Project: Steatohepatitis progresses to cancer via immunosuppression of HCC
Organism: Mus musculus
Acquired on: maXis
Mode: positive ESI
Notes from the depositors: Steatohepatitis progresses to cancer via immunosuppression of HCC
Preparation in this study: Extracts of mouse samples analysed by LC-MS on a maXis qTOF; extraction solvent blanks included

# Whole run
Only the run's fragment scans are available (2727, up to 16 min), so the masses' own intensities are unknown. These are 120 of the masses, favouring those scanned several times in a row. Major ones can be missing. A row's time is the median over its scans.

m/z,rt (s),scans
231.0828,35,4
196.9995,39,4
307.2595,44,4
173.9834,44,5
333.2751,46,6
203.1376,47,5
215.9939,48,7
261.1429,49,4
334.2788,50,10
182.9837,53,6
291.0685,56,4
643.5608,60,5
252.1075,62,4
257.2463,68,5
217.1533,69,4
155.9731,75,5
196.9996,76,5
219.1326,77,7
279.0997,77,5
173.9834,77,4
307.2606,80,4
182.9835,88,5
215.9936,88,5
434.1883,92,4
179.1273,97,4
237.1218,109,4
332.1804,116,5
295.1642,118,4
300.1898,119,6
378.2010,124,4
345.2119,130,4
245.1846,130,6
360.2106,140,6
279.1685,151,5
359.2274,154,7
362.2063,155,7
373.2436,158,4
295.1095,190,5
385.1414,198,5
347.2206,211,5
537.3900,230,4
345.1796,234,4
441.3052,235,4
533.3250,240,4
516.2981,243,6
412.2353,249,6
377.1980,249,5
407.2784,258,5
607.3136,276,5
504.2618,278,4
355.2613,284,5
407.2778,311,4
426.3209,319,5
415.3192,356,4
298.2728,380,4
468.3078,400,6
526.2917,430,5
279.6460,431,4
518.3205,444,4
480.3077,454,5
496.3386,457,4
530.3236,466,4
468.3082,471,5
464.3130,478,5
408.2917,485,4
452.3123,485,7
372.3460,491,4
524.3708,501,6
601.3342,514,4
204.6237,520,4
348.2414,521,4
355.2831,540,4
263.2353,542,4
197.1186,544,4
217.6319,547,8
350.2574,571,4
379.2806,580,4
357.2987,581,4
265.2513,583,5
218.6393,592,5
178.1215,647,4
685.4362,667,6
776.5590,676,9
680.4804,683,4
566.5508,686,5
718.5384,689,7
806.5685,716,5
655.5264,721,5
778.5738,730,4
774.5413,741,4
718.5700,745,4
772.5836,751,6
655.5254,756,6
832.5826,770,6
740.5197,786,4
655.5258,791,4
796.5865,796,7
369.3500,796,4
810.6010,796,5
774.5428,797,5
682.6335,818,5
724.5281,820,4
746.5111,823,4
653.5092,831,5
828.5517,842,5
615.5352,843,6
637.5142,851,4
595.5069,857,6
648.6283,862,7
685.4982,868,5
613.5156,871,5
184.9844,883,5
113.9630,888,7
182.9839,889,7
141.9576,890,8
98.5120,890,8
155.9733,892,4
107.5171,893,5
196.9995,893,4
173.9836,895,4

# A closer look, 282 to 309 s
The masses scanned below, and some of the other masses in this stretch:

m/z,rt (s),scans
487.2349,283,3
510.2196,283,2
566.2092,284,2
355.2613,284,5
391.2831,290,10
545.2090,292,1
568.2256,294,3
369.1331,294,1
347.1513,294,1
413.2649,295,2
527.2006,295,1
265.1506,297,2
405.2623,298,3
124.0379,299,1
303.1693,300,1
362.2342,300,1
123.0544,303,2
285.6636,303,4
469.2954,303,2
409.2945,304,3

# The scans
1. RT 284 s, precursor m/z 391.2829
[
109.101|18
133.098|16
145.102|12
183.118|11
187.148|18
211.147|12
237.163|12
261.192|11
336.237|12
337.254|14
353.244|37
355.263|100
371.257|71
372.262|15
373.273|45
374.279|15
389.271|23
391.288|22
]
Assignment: Composition C24H39O4+; not identified further.

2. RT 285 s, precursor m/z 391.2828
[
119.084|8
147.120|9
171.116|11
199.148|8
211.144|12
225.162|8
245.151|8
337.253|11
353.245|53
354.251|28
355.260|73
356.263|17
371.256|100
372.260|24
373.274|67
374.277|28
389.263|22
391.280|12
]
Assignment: Composition C24H39O4+; not identified further.

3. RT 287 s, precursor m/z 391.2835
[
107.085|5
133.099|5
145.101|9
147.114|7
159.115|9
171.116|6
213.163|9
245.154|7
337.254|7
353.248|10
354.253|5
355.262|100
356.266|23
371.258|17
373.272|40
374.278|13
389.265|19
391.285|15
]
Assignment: Composition C24H39O4+; not identified further. Likely class: Steroids and steroid derivatives.
Fragment ions:
- m/z 107.085 C8H11+
- m/z 145.101 C11H13+
- m/z 159.115 C12H15+
- m/z 171.116 C13H15+
- m/z 213.163 C16H21+
- m/z 245.154 C16H21O2+
- m/z 355.262 C24H35O2+ (loss of 2 H2O)
- m/z 373.272 C24H37O3+ (loss of H2O)
- m/z 391.285 C24H39O4+ precursor

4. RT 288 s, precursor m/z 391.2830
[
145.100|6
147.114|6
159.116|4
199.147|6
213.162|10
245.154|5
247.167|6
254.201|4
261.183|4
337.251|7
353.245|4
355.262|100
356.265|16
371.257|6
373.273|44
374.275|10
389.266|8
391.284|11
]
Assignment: Composition C24H39O4+; not identified further.
Fragment ions:
- m/z 145.100 C11H13+
- m/z 159.116 C12H15+
- m/z 199.147 C15H19+
- m/z 213.162 C16H21+
- m/z 245.154 C16H21O2+
- m/z 247.167 C16H23O2+
- m/z 261.183 C17H25O2+
- m/z 337.251 C24H33O+ (loss of 3 H2O)
- m/z 355.262 C24H35O2+ (loss of 2 H2O)
- m/z 373.273 C24H37O3+ (loss of H2O)
- m/z 391.284 C24H39O4+ precursor

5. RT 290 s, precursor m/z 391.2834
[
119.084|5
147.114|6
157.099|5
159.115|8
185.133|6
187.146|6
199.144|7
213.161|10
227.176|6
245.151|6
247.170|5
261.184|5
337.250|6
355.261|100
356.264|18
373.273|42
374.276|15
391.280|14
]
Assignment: Composition C24H39O4+; not identified further.
Fragment ions:
- m/z 119.084 C9H11+
- m/z 157.099 C12H13+
- m/z 159.115 C12H15+
- m/z 187.146 C14H19+
- m/z 213.161 C16H21+
- m/z 245.151 C16H21O2+
- m/z 247.170 C16H23O2+
- m/z 261.184 C17H25O2+
- m/z 337.250 C24H33O+ (loss of 3 H2O)
- m/z 355.261 C24H35O2+ (loss of 2 H2O)
- m/z 373.273 C24H37O3+ (loss of H2O)
- m/z 391.280 C24H39O4+ precursor

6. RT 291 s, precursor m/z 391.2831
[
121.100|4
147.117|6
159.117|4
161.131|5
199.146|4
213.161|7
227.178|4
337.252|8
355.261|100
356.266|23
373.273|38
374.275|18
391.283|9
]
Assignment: Composition C24H39O4+; not identified further. Likely class: Steroids and steroid derivatives.
Fragment ions:
- m/z 121.100 C9H13+
- m/z 147.117 C11H15+
- m/z 159.117 C12H15+
- m/z 161.131 C12H17+
- m/z 199.146 C15H19+
- m/z 213.161 C16H21+
- m/z 227.178 C17H23+
- m/z 337.252 C24H33O+ (loss of 3 H2O)
- m/z 355.261 C24H35O2+ (loss of 2 H2O)
- m/z 373.273 C24H37O3+ (loss of H2O)
- m/z 391.283 C24H39O4+ precursor

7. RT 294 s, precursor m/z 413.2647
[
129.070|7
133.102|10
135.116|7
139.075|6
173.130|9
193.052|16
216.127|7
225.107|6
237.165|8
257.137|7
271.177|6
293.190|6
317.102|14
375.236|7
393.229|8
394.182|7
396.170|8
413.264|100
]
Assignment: Ion formula probably C24H38NaO4+. A better scan would help confirm this.

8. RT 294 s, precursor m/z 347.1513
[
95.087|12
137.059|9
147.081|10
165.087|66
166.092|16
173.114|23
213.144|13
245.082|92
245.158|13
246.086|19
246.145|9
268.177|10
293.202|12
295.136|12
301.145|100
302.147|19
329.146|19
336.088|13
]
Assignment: Ion formula probably C16H27O6S+. A better scan would help confirm this.

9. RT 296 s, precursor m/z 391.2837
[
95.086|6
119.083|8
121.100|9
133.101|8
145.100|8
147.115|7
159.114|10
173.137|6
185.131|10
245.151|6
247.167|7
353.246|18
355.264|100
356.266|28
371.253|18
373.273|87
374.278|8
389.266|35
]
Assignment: Composition C24H39O4+; not identified further. Likely class: Steroids and steroid derivatives.
Fragment ions:
- m/z 95.086 C7H11+
- m/z 121.100 C9H13+
- m/z 133.101 C10H13+
- m/z 145.100 C11H13+
- m/z 147.115 C11H15+
- m/z 185.131 C14H17+
- m/z 245.151 C16H21O2+
- m/z 247.167 C16H23O2+
- m/z 355.264 C24H35O2+ (loss of 2 H2O)
- m/z 373.273 C24H37O3+ (loss of H2O)

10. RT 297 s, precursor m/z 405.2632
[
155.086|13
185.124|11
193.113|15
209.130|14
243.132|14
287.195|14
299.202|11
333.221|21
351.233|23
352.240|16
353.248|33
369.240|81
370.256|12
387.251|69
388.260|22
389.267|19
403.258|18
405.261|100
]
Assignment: Ion C24H37O5+, likely [M+H]+ of C24H36O5; structure open.

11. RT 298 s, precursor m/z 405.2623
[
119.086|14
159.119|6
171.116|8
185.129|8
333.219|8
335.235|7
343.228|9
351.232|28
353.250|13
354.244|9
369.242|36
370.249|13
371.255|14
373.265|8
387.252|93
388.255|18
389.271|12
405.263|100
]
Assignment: Ion C24H37O5+, likely [M+H]+ of C24H36O5; structure open.
Candidates for C24H36O5 [M+H]+, with the chance of each:
- 0.05 3alpha-Hydroxy-1,7-dioxo-5beta-cholan-24-oic Acid, CC(CCC(=O)O)C1CCC2C3C(=O)CC4CC(O)CC(=O)C4(C)C3CCC12C
- 0.05 CC(CCC(=O)O)C1CCC2C3C(=O)C(O)C4CC(=O)CCC4(C)C3CCC12C
- 0.90 other
Fragment ions:
- m/z 119.086 C9H11+
- m/z 171.116 C13H15+
- m/z 333.219 C24H29O+
- m/z 351.232 C24H31O2+ (loss of 3 H2O)
- m/z 369.242 C24H33O3+ (loss of 2 H2O)
- m/z 387.252 C24H35O4+ (loss of H2O)
- m/z 405.263 C24H37O5+ precursor

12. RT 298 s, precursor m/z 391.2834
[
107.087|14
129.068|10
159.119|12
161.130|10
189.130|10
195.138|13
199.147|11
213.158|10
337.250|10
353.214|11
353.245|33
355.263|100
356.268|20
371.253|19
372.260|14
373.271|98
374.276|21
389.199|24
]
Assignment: Composition C24H39O4+; not identified further.
Fragment ions:
- m/z 129.068 C10H9+
- m/z 195.138 C12H19O2+
- m/z 199.147 C15H19+
- m/z 337.250 C24H33O+ (loss of 3 H2O)
- m/z 355.263 C24H35O2+ (loss of 2 H2O)
- m/z 373.271 C24H37O3+ (loss of H2O)

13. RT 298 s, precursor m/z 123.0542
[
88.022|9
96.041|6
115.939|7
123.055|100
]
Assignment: Ion formula probably C6H7N2O+.

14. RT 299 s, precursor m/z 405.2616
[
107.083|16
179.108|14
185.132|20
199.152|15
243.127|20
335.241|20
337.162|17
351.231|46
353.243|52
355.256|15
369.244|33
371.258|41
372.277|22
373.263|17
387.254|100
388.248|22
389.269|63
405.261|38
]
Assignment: Ion C24H37O5+, likely [M+H]+ of C24H36O5; structure open.

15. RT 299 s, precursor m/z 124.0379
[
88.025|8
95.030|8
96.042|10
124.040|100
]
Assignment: Composition C6H6NO2+; not identified further. A better scan would help confirm this.

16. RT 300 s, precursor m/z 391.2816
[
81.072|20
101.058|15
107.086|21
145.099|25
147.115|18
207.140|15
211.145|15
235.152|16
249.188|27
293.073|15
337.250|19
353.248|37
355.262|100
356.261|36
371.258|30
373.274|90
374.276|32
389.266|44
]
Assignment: Composition C24H39O4+; not identified further.

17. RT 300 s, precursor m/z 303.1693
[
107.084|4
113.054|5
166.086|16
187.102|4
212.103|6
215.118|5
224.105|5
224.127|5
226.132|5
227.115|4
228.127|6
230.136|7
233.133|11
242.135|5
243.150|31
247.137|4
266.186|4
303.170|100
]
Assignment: Ion formula probably C17H23N2O3+.

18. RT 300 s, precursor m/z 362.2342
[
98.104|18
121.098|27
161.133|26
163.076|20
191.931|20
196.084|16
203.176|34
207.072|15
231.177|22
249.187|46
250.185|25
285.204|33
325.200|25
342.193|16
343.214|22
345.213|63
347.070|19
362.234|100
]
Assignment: Ion formula probably C21H32NO4+. May be an in-source fragment.

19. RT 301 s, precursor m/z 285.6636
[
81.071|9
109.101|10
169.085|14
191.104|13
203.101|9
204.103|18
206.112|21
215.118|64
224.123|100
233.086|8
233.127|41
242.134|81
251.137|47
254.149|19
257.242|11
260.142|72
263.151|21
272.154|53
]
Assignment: Small ions: 81.071 C6H9+. No confident formula. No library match.

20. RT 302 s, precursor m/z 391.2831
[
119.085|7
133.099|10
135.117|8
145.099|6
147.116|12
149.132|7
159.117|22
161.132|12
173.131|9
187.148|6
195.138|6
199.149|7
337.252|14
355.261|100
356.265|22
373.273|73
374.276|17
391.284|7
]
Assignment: Likely cholic acid, CC(CCC(=O)O)C1CCC2C3C(O)CC4CC(O)CCC4(C)C3CC(O)C12C or a close isomer (C24H40O5, [M+H-H2O]+). Likely class: Steroids and steroid derivatives.
Candidates, with the chance of each:
- 0.36 cholic acid, CC(CCC(=O)O)C1CCC2C3C(O)CC4CC(O)CCC4(C)C3CC(O)C12C as [M+H-H2O]+
- 0.04 CC(CCC(=O)O)C1CCC2C3CCC4CC(O)CCC4(C)C34OC4CC12C as [M+H]+
- 0.04 3beta-Hydroxy-11-oxo-5beta-cholan-24-oic Acid, CC(CCC(=O)O)C1CCC2C3CCC4CC(O)CCC4(C)C3C(=O)CC12C as [M+H]+
- 0.04 CC(CCC(=O)O)C1CCC2C3C(O)CC4CC(O)CCC4(C)C3C(O)CC12C as [M+H-H2O]+
- 0.04 3alpha,12alpha,15alpha-Trihydroxy-5beta-cholan-24-oic Acid, CC(CCC(=O)O)C1CC(O)C2C3CCC4CC(O)CCC4(C)C3CC(O)C12C as [M+H-H2O]+
- 0.48 other
Fragment ions:
- m/z 119.085 C9H11+
- m/z 133.099 C10H13+
- m/z 135.117 C10H15+
- m/z 145.099 C11H13+
- m/z 147.116 C11H15+
- m/z 149.132 C11H17+
- m/z 159.117 C12H15+
- m/z 161.132 C12H17+
- m/z 173.131 C13H17+
- m/z 187.148 C14H19+
- m/z 195.138 C12H19O2+
- m/z 199.149 C15H19+
- m/z 337.252 C24H33O+ (loss of 3 H2O)
- m/z 355.261 C24H35O2+ (loss of 2 H2O)
- m/z 373.273 C24H37O3+ (loss of H2O)
- m/z 391.284 C24H39O4+ precursor

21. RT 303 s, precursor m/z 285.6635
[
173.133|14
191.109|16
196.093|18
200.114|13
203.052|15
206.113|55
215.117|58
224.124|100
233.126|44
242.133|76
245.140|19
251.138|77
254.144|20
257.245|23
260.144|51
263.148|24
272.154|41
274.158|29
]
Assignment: No confident formula. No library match.

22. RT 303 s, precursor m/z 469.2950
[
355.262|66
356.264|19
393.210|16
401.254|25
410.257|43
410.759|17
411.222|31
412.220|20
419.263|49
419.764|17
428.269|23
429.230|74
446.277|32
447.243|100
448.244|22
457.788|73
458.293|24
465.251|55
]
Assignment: No confident formula. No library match.

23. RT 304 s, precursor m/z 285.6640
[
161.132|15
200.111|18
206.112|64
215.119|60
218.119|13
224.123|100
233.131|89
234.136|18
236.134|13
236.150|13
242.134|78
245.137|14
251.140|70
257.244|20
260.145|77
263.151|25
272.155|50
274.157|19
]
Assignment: No confident formula. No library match.

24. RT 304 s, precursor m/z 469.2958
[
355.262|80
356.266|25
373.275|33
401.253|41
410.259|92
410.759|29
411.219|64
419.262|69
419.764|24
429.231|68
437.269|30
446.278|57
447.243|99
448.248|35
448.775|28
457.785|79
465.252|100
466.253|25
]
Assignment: Precursor loses CH4O to 437.269. No confident formula. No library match.

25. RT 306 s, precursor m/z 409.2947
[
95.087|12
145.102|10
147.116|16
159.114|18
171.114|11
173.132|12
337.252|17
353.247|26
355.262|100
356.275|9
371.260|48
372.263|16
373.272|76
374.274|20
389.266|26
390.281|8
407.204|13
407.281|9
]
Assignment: Likely Muricholic acid, CC(CCC(=O)O)C1CCC2C3C(O)C(O)C4CC(O)CCC4(C)C3CCC12C or a close isomer (C24H40O5, [M+H]+).
Candidates for C24H40O5 [M+H]+, with the chance of each:
- 0.17 Muricholic acid, CC(CCC(=O)O)C1CCC2C3C(O)C(O)C4CC(O)CCC4(C)C3CCC12C
- 0.04 3alpha,11beta,12beta-Trihydroxy-5beta-cholan-24-oic Acid, CC(CCC(=O)O)C1CCC2C3CCC4CC(O)CCC4(C)C3C(O)C(O)C12C
- 0.03 3beta,5alpha,6beta-Trihydroxycholan-24-oic Acid, CC(CCC(=O)O)C1CCC2C3CC(O)C4(O)CC(O)CCC4(C)C3CCC12C
- 0.76 other
Fragment ions:
- m/z 147.116 C11H15+
- m/z 173.132 C13H17+
- m/z 337.252 C24H33O+
- m/z 355.262 C24H35O2+ (loss of 3 H2O)
- m/z 373.272 C24H37O3+ (loss of 2 H2O)

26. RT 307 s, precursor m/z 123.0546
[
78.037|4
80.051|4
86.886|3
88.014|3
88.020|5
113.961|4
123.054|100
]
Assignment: Ion formula probably C6H7N2O+.

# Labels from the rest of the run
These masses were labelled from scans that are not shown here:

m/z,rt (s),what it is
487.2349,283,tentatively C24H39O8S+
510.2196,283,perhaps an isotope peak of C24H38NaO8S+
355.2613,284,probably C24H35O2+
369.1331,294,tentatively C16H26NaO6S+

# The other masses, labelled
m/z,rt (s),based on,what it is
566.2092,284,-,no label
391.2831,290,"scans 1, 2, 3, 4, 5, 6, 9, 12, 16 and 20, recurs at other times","likely cholic acid or an isomer, C24H40O5 [M+H-H2O]+ (perhaps background, or a peak's tail)"
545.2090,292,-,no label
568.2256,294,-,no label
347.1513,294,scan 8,tentatively C16H27O6S+
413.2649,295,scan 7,tentatively C24H38NaO4+
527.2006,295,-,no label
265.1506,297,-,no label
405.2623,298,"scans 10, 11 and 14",probably C24H36O5 [M+H]+
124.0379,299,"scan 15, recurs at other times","probably C6H6NO2+ (perhaps background, or a peak's tail)"
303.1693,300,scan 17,tentatively C17H23N2O3+
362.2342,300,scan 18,tentatively C21H32NO4+
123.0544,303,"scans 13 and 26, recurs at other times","tentatively C6H7N2O+ (perhaps background, or a peak's tail)"
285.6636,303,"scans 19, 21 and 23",no label
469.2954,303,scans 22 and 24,no label
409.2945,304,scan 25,"likely Muricholic acid or an isomer, C24H40O5 [M+H]+"